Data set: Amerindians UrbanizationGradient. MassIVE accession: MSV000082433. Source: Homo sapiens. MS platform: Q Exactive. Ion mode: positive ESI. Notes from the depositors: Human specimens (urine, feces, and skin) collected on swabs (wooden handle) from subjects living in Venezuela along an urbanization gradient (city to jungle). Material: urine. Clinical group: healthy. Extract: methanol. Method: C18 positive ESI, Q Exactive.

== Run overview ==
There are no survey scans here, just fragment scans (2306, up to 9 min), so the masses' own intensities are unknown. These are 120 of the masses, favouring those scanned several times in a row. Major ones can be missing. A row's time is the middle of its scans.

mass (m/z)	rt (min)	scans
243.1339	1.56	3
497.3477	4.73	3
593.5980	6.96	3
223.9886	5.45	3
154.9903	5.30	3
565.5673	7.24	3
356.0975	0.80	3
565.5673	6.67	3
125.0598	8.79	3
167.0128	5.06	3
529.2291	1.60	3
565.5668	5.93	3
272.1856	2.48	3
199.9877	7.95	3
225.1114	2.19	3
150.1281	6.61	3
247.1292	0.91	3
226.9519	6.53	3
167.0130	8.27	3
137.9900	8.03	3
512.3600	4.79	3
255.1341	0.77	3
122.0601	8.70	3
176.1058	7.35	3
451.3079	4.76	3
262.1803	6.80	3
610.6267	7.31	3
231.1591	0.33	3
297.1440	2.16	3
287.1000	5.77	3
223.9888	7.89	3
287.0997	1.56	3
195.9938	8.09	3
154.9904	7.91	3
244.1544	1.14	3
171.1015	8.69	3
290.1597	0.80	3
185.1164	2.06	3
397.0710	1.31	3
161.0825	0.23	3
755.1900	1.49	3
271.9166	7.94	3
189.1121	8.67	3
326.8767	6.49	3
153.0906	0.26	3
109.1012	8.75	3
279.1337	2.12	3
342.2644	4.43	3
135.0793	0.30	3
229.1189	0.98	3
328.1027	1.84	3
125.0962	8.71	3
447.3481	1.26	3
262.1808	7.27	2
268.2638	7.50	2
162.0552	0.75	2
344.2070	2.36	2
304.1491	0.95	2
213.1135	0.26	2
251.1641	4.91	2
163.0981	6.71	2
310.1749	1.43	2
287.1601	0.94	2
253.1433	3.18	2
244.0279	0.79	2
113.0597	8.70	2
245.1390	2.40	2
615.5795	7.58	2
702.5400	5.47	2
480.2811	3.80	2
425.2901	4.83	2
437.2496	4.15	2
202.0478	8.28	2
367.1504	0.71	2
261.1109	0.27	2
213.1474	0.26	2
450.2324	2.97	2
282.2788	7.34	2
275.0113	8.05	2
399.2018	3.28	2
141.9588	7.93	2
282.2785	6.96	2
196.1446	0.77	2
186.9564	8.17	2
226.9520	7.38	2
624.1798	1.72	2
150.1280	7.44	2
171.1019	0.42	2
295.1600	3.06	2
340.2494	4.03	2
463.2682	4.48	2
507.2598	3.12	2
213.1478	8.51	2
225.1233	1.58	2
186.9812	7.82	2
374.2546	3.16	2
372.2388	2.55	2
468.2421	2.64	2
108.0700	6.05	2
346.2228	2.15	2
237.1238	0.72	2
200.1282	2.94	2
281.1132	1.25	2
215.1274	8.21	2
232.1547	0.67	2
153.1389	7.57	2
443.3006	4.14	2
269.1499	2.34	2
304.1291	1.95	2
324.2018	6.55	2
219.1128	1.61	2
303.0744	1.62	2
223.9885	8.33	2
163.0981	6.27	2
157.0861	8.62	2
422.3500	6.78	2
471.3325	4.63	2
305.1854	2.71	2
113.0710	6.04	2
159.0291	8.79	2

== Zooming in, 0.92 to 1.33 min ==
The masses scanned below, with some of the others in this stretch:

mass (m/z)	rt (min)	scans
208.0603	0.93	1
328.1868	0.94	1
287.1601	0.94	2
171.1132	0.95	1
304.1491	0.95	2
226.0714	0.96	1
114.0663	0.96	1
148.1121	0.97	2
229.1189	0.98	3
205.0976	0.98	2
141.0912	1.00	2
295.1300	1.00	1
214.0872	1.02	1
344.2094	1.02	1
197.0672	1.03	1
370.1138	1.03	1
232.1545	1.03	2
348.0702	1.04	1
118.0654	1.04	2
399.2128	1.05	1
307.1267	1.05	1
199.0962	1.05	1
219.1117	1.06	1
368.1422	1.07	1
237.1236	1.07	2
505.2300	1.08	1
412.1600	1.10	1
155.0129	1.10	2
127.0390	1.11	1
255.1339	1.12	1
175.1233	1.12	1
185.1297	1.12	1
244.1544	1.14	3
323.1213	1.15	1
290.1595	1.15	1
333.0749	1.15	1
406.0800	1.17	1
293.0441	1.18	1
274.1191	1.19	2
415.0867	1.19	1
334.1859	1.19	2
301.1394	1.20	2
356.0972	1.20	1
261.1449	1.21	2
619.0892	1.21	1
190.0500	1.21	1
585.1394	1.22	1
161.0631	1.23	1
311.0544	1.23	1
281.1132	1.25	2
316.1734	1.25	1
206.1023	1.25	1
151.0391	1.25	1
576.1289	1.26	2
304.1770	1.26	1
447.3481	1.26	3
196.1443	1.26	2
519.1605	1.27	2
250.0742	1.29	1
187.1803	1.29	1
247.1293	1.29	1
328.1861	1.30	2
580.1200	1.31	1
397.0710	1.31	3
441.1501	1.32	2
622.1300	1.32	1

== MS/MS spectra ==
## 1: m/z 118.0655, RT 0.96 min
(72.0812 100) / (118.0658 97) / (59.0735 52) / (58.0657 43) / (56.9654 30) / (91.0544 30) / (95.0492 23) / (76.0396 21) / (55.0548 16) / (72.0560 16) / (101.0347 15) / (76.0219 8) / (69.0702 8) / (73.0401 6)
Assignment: The ion is C8H8N+.

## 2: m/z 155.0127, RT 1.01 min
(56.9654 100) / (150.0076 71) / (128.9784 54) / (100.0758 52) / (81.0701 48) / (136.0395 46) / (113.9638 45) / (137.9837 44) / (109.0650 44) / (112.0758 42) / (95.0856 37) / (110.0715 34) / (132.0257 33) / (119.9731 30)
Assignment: No formula scored well. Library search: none.

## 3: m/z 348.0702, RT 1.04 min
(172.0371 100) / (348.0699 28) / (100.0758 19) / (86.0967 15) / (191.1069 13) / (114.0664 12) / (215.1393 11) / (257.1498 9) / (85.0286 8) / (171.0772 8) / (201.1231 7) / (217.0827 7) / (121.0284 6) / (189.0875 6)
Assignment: C14H15NNaO8+; most likely C14H15NO8 as [M+Na]+. No structure assigned. (p = 0.80).
Structure candidates for C14H15NO8 [M+Na]+, most likely first: Dihyroxy-1H-indole glucuronide I, O=C(O)C1OC(Oc2cc3[nH]ccc3cc2O)C(O)C(O)C1O 0.08 | O=C1Nc2ccccc2C1OC1OC(C(=O)O)C(O)C(O)C1O (in silico) 0.05 | not listed 0.87
Peak assignments: 85.0286 = C4H5O2+ | 100.0758 = C5H10NO+ | 121.0284 = C7H5O2+ | 172.0371 = C8H7NNaO2+ | 191.1069 = C12H15O2+ | 217.0827 = C11H14NaO3+ | 348.0699 = C14H15NNaO8+ (precursor)

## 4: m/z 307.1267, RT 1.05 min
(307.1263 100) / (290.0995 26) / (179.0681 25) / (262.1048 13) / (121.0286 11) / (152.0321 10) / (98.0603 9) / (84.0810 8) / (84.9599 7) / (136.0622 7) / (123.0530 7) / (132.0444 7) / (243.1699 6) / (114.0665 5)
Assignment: C13H20N2NaO5+; most likely C13H20N2O5 as [M+Na]+. No structure assigned. (p = 0.98). Likely class: Carboxylic acids and derivatives.
Peak assignments: 84.0810 = C5H10N+ | 98.0603 = C5H8NO+ | 121.0286 = C7H5O2+ | 123.0530 = C4H8N2NaO+ | 132.0444 = C8H6NO+ | 152.0321 = C5H7NNaO3+ | 179.0681 = C8H12NaO3+ | 262.1048 = C12H17NNaO4+ (loss of CH3NO) | 290.0995 = C13H17NNaO5+ (loss of NH3) | 307.1263 = C13H20N2NaO5+ (precursor)

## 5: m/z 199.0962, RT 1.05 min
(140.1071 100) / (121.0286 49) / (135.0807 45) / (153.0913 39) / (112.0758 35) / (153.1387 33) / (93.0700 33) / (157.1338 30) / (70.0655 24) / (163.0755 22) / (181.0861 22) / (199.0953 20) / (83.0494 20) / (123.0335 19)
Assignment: Losses from the precursor: H2O to 181.0861, 2 H2O to 163.0755, CH2O2 to 153.0913, CH2O2 + H2O to 135.0807. By mass alone: 135.0807 C9H11O+, 93.0700 C7H9+, 83.0494 C5H7O+, 70.0655 C4H8N+. Often a marker: 70.0655 (proline immonium); isomers are possible. No formula scored well. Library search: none.

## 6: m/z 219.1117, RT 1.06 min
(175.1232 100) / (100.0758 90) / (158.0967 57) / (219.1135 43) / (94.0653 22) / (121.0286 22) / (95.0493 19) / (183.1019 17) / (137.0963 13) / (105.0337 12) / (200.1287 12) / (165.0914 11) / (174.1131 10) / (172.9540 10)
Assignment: The ion is C12H15N2O2+. (p = 0.96).
Peak assignments: 94.0653 = C6H8N+ | 95.0493 = C6H7O+ | 100.0758 = C5H10NO+ | 105.0337 = C7H5O+ | 121.0286 = C7H5O2+ (loss of C5H10N2) | 137.0963 = C9H13O+ (loss of C3H2N2O) | 158.0967 = C11H12N+ (loss of CH3NO2) | 165.0914 = C10H13O2+ (loss of C2H2N2) | 175.1232 = C11H15N2+ (loss of CO2) | 219.1135 = C12H15N2O2+ (precursor)

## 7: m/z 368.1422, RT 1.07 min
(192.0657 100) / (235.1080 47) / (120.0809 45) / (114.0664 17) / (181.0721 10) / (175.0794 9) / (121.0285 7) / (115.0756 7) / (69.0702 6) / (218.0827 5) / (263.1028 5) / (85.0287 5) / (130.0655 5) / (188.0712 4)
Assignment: By mass alone: 120.0809 C8H10N+, 115.0756 C6H11O2+, 85.0287 C4H5O2+, 69.0702 C5H9+. Often a marker: 120.0809 (phenylalanine immonium); isomers are possible. Tentative formulas, best first: C14H23N3NaO7+, score 0.09. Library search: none.

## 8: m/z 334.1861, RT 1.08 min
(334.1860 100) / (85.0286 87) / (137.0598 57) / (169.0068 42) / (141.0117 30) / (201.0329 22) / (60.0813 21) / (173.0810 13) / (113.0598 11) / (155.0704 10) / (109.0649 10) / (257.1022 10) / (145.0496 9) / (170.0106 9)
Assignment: Probably CAR 8:1;O3, C15H27NO7, as [M+H]+. (p = 0.86).
Peak assignments: 60.0813 = C3H10N+ | 85.0286 = C4H5O2+ | 109.0649 = C7H9O+ | 113.0598 = C6H9O2+ | 137.0598 = C8H9O2+ | 145.0496 = C6H9O4+ | 155.0704 = C8H11O3+ | 173.0810 = C8H13O4+ | 257.1022 = C12H17O6+ | 334.1860 = C15H28NO7+ (precursor)

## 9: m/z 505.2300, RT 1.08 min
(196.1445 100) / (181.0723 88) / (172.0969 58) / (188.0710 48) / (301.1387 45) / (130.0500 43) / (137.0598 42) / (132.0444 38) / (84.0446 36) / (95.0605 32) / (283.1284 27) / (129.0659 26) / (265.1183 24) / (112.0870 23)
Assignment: C24H33N4O8+; most likely C24H32N4O8 as [M+H]+. No structure assigned. (p = 0.88).
Peak assignments: 84.0446 = C4H6NO+ | 95.0605 = C5H7N2+ | 112.0870 = C5H10N3+ | 129.0659 = C5H9N2O2+ | 130.0500 = C5H8NO3+ | 132.0444 = C8H6NO+ | 137.0598 = C8H9O2+ | 172.0969 = C8H14NO3+ | 181.0723 = C7H9N4O2+ | 188.0710 = C11H10NO2+ | 196.1445 = C10H18N3O+ | 265.1183 = C13H17N2O4+ | 283.1284 = C13H19N2O5+ | 301.1387 = C13H21N2O6+

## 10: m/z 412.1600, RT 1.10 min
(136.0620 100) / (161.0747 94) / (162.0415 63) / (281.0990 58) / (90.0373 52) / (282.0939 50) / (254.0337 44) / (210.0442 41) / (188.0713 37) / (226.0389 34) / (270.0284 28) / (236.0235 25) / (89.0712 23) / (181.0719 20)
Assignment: By mass alone: 89.0712 C3H9N2O+. No formula scored well. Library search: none.

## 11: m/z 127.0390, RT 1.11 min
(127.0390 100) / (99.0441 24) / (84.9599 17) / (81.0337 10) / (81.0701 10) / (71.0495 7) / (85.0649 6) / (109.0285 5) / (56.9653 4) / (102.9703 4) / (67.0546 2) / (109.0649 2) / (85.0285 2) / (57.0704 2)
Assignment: The ion is C6H7O3+. (p = 1.00).
Peak assignments: 71.0495 = C4H7O+ (loss of C2O2) | 81.0337 = C5H5O+ (loss of CH2O2) | 85.0285 = C4H5O2+ (loss of C2H2O) | 99.0441 = C5H7O2+ (loss of CO) | 109.0285 = C6H5O2+ (loss of H2O) | 127.0390 = C6H7O3+ (precursor)

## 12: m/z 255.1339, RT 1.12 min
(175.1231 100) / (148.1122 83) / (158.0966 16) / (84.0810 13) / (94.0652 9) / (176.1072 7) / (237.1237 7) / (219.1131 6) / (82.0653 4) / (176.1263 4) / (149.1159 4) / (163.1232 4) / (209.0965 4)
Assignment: [M+H]+ of C12H18N2O4, probably pyrraline, NC(CCCCn1c(C=O)ccc1CO)C(=O)O. (p = 0.70). Likely class: Carboxylic acids and derivatives.
Structure candidates for C12H18N2O4 [M+H]+, most likely first: pyrraline, NC(CCCCn1c(C=O)ccc1CO)C(=O)O 0.70 | NC(CCCCc1cc(CO)[nH]c1C=O)C(=O)O 0.04 | not listed 0.26
Peak assignments: 82.0653 = C5H8N+ | 84.0810 = C5H10N+ | 94.0652 = C6H8N+ | 148.1122 = C10H14N+ | 158.0966 = C11H12N+ | 175.1231 = C11H15N2+ (loss of CH4O4) | 176.1072 = C11H14NO+ (loss of CH5NO3) | 219.1131 = C12H15N2O2+ (loss of 2 H2O) | 237.1237 = C12H17N2O3+ (loss of H2O)

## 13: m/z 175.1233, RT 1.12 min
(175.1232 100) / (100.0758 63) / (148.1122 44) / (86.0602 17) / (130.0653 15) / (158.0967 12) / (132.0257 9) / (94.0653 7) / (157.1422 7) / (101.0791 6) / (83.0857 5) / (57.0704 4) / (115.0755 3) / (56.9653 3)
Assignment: Tentative composition C11H15N2+. This scan alone may not settle the call.

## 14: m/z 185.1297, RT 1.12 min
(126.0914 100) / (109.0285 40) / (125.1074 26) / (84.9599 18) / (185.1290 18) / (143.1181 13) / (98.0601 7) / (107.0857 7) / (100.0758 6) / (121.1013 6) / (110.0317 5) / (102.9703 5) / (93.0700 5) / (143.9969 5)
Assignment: C9H17N2O2+; most likely C9H16N2O2 as [M+H]+. No structure assigned. (p = 0.88).
Peak assignments: 93.0700 = C7H9+ (loss of C2H8N2O2) | 98.0601 = C5H8NO+ (loss of C4H9NO) | 100.0758 = C5H10NO+ (loss of C4H7NO) | 107.0857 = C8H11+ (loss of CH6N2O2) | 125.1074 = C7H13N2+ (loss of C2H4O2) | 126.0914 = C7H12NO+ (loss of C2H5NO) | 143.1181 = C7H15N2O+ (loss of C2H2O) | 185.1290 = C9H17N2O2+ (precursor)

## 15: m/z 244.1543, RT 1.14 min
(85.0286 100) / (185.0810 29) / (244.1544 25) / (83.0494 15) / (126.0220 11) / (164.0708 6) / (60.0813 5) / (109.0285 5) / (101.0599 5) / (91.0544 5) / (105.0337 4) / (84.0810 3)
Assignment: Lipid CAR 5:1 (C12H22NO4, [M]+), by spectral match. (acylcarnitine).
Peak assignments: 60.0813 = C3H10N+ | 83.0494 = C5H7O+ | 85.0286 = C4H5O2+ | 101.0599 = C5H9O2+ | 185.0810 = C9H13O4+ (loss of C3H9N) | 244.1544 = C12H22NO4+ (precursor)

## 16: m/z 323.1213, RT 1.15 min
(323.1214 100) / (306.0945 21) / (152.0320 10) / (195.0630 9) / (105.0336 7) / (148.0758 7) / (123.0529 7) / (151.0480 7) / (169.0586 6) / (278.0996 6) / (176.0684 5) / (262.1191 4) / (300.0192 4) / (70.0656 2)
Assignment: C13H20N2NaO6+; most likely C13H20N2O6 as [M+Na]+. No structure assigned. (p = 0.93). Likely class: Carboxylic acids and derivatives.
Peak assignments: 70.0656 = C4H8N+ | 105.0336 = C7H5O+ | 123.0529 = C4H8N2NaO+ | 148.0758 = C9H10NO+ | 151.0480 = C5H8N2NaO2+ | 152.0320 = C5H7NNaO3+ | 169.0586 = C5H10N2NaO3+ | 176.0684 = C8H11NNaO2+ | 195.0630 = C8H12NaO4+ | 278.0996 = C12H17NNaO5+ (loss of CH3NO) | 306.0945 = C13H17NNaO6+ (loss of NH3) | 323.1214 = C13H20N2NaO6+ (precursor)

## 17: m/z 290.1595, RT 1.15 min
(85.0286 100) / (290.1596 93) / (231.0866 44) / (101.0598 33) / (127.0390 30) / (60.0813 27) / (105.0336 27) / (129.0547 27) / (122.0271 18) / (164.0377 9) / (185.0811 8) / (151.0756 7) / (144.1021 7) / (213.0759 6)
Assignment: Fragments are those of a acylcarnitine. Mass fits CAR 6:1;O2, C13H23NO6, as [M+H]+. Only the carbons, unsaturation and extra oxygens of the chain are known.
Peak assignments: 60.0813 = C3H10N+ | 85.0286 = C4H5O2+ | 101.0598 = C5H9O2+ | 105.0336 = C7H5O+ | 127.0390 = C6H7O3+ | 129.0547 = C6H9O3+ | 144.1021 = C7H14NO2+ | 151.0756 = C9H11O2+ | 185.0811 = C9H13O4+ | 213.0759 = C10H13O5+ | 231.0866 = C10H15O6+ (loss of C3H9N) | 290.1596 = C13H24NO6+ (precursor)

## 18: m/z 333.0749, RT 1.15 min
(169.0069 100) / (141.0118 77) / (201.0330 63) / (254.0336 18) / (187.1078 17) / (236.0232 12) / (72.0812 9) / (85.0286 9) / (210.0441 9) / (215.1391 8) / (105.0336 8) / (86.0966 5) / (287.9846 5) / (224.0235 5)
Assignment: [M+H]+ of C12H16N2O7S, probably COC(=O)Cc1cn(C2OC(CO)C(O)C2O)c(=S)[nH]c1=O. (p = 0.72). Likely class: Pyrimidine nucleosides.
Structure candidates, most likely first: COC(=O)Cc1cn(C2OC(CO)C(O)C2O)c(=S)[nH]c1=O as [M+H]+ 0.72 | COC(=O)CSc1[nH]c(=O)cc[n+]1C1OC(CO)C(O)C1O as [M+H]+ 0.04 | not listed 0.24
Peak assignments: 72.0812 = C4H10N+ | 85.0286 = C4H5O2+ | 86.0966 = C5H12N+ | 105.0336 = C7H5O+ | 141.0118 = C5H5N2OS+ | 169.0069 = C6H5N2O2S+ | 187.1078 = C8H15N2O3+ | 201.0330 = C7H9N2O3S+ (piece *n1cc(CC(=O)OC)c(=O)[nH]c1=S) | 210.0441 = C6H12NO5S+ | 224.0235 = C6H10NO6S+ | 236.0232 = C7H10NO6S+ (loss of C5H7NO) | 254.0336 = C7H12NO7S+ (loss of C5H5N)

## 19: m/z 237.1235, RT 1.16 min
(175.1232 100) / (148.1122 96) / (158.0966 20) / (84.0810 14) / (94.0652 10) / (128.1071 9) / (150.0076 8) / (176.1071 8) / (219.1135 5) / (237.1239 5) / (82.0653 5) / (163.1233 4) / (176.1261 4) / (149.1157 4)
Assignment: Elutes with scan 12, and together they fit one molecule, C12H18N2O4, as [M+H]+ there and [M+H-H2O]+ here. That would make the ion C12H17N2O3+.
Structure candidates for C12H18N2O4 [M+H-H2O]+, most likely first: pyrraline, NC(CCCCn1c(C=O)ccc1CO)C(=O)O 0.25 | not listed 0.75
Peak assignments: 82.0653 = C5H8N+ | 84.0810 = C5H10N+ | 94.0652 = C6H8N+ | 128.1071 = C7H14NO+ | 148.1122 = C10H14N+ (loss of C2H3NO3) | 158.0966 = C11H12N+ (loss of CH5NO3) | 163.1233 = C10H15N2+ (loss of C2H2O3) | 175.1232 = C11H15N2+ (loss of CH2O3) | 176.1071 = C11H14NO+ (loss of CH3NO2) | 219.1135 = C12H15N2O2+ (loss of H2O) | 237.1239 = C12H17N2O3+ (precursor)

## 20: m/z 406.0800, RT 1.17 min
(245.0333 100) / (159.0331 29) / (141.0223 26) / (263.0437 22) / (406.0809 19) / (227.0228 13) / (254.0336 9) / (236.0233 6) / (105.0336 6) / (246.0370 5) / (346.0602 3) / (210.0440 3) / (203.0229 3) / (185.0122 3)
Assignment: Reads as calcium adduct ion (CaC17H20NO8+). (p = 0.58)

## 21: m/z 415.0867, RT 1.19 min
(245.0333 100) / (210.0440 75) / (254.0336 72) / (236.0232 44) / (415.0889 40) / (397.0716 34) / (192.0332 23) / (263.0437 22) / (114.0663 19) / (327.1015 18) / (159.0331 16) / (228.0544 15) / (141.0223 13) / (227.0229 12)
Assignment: Tentative composition C16H16N4NaO8+. This ion alone may not settle the call. (p = 0.53).
Peak assignments: 114.0663 = C4H8N3O+ | 228.0544 = C13H7N3Na+ | 263.0437 = C13H8N2NaO3+ | 415.0889 = C16H16N4NaO8+ (precursor)

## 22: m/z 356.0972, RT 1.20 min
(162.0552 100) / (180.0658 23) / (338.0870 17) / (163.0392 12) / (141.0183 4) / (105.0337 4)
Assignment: C15H18NO9+; most likely C15H17NO9 as [M+H]+. No structure assigned. (p = 0.85). Likely class: Organooxygen compounds.
Peak assignments: 162.0552 = C9H8NO2+ | 163.0392 = C9H7O3+ | 180.0658 = C9H10NO3+ | 338.0870 = C15H16NO8+ (loss of H2O)

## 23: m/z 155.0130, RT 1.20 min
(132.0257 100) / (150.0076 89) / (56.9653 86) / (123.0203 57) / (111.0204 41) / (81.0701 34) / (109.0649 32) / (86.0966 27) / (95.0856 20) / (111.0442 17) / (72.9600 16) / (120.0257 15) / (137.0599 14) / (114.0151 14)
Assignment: No formula scored well. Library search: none.

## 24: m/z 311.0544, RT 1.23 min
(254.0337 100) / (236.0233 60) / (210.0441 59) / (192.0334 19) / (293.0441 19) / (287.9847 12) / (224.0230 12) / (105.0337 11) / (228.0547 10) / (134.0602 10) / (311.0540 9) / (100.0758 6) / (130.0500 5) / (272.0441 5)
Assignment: Likely metal adduct ion. (p = 0.50)

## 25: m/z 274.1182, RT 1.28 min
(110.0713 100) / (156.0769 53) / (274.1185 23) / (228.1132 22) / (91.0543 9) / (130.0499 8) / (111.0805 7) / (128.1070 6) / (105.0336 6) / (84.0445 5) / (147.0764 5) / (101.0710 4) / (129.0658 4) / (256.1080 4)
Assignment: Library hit: O=C(Cc1ccccc1)NC(Cc1cnc[nH]1)C(=O)O; C14H15N3O3; [M+H]+.
Peak assignments: 91.0543 = C7H7+ benzyl/tropylium | 110.0713 = C5H8N3+ histidine immonium | 156.0769 = C6H10N3O2+ (piece *NC(Cc1cnc[nH]1)C(=O)O) | 228.1132 = C13H14N3O+ (loss of CH2O2) | 256.1080 = C14H14N3O2+ (loss of H2O) | 274.1185 = C14H16N3O3+ (precursor)

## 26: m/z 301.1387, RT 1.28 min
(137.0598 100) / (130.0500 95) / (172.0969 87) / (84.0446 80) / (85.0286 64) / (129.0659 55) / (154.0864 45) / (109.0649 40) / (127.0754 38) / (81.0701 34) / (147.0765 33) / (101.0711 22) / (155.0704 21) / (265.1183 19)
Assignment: Appears at about the same time as scan 16, and together they fit one molecule, C13H20N2O6, as [M+Na]+ there and [M+H]+ here. That would make the ion C13H21N2O6+.
Peak assignments: 81.0701 = C6H9+ | 84.0446 = C4H6NO+ | 85.0286 = C4H5O2+ | 101.0711 = C4H9N2O+ | 109.0649 = C7H9O+ | 127.0754 = C7H11O2+ | 129.0659 = C5H9N2O2+ | 130.0500 = C5H8NO3+ | 137.0598 = C8H9O2+ | 147.0765 = C5H11N2O3+ | 154.0864 = C8H12NO2+ | 155.0704 = C8H11O3+ | 172.0969 = C8H14NO3+ | 265.1183 = C13H17N2O4+ (loss of 2 H2O)

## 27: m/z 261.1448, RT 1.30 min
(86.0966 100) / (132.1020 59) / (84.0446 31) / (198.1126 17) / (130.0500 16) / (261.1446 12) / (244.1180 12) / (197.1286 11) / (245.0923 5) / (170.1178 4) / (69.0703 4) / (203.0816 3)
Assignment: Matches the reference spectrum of gamma-Glutamylleucine. Formula C11H20N2O5, ion [M+H]+, structure CC(C)CC(N=C(O)CCC(N)C(=O)O)C(=O)O. No standard was run, so an isomer is possible. Class: Carboxylic acids and derivatives.
Peak assignments: 84.0446 = C4H6NO+ | 86.0966 = C5H12N+ | 130.0500 = C5H8NO3+ | 132.1020 = C6H14NO2+ | 170.1178 = C9H16NO2+ (loss of C2H5NO3) | 198.1126 = C10H16NO3+ (loss of CH5NO2) | 244.1180 = C11H18NO5+ (loss of NH3) | 261.1446 = C11H21N2O5+ (precursor)

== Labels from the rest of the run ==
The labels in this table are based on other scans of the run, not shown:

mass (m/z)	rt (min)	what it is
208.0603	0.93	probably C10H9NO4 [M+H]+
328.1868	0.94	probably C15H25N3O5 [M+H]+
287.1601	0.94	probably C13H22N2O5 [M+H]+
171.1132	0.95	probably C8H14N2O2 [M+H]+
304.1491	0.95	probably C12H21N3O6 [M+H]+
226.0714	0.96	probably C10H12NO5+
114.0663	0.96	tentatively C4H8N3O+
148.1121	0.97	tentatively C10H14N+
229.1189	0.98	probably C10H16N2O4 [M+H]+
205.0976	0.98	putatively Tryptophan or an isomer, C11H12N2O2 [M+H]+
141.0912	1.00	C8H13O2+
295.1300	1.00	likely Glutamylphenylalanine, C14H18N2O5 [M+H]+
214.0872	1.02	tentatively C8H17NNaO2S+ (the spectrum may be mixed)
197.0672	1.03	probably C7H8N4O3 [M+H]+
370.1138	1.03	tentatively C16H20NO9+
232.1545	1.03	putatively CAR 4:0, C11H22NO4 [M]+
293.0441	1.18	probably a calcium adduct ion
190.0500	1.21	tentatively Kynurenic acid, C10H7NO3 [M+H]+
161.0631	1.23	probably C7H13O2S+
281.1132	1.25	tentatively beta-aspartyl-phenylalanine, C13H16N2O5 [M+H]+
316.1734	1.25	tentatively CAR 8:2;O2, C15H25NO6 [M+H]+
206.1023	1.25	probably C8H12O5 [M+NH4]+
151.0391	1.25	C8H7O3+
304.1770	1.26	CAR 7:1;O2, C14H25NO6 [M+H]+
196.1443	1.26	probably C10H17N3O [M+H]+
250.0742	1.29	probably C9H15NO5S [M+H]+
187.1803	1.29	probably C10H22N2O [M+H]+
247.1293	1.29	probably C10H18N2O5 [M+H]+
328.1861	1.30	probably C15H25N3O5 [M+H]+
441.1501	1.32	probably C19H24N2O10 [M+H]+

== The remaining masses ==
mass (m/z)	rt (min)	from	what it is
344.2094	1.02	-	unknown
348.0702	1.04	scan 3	probably C14H15NO8 [M+Na]+
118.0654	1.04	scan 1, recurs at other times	probably C8H8N+ (perhaps background, or a peak's tail)
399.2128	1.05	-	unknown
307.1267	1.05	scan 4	probably C13H20N2O5 [M+Na]+
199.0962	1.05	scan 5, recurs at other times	unknown (perhaps background, or a peak's tail)
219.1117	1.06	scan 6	C12H15N2O2+
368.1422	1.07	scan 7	unknown
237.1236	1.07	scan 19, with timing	probably [M+H-H2O]+ of the molecule that gives 255.1339 (likely pyrraline)
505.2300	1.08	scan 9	probably C24H32N4O8 [M+H]+
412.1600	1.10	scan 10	unknown
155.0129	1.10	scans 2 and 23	unknown
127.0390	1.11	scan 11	C6H7O3+
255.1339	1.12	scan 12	likely pyrraline, C12H18N2O4 [M+H]+
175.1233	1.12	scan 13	tentatively C11H15N2+
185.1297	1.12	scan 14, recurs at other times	probably C9H16N2O2 [M+H]+ (perhaps background, or a peak's tail)
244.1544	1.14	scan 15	putatively CAR 5:1, C12H22NO4 [M]+
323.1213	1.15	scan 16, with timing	probably [M+Na]+ of the molecule that gives 301.1394 (C13H20N2O6)
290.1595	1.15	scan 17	CAR 6:1;O2, C13H23NO6 [M+H]+
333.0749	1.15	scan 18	likely COC(=O)Cc1cn(C2OC(CO)C(O)C2O)c(=S)[nH]c1=O, C12H16N2O7S [M+H]+
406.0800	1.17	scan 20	probably a calcium adduct ion
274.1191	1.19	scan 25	putatively O=C(Cc1ccccc1)NC(Cc1cnc[nH]1)C(=O)O, C14H15N3O3 [M+H]+
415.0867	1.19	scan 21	tentatively C16H16N4NaO8+
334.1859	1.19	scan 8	likely CAR 8:1;O3, C15H27NO7 [M+H]+
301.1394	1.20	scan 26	probably C13H20N2O6 [M+H]+
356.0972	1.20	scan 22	probably C15H17NO9 [M+H]+
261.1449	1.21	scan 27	putatively gamma-Glutamylleucine or an isomer, C11H20N2O5 [M+H]+
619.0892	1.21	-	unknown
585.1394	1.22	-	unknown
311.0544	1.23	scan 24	probably a metal adduct ion
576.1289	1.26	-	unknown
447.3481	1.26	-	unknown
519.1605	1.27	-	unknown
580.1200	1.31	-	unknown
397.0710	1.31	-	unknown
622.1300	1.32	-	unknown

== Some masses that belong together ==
- At 1.12 min, 2 masses probably come from one molecule, likely pyrraline (C12H18N2O4): 255.1339 [M+H]+ and 237.1236 [M+H-H2O]+.
- At 1.20 min, 2 masses probably come from one molecule, C13H20N2O6: 301.1394 [M+H]+ and 323.1213 [M+Na]+.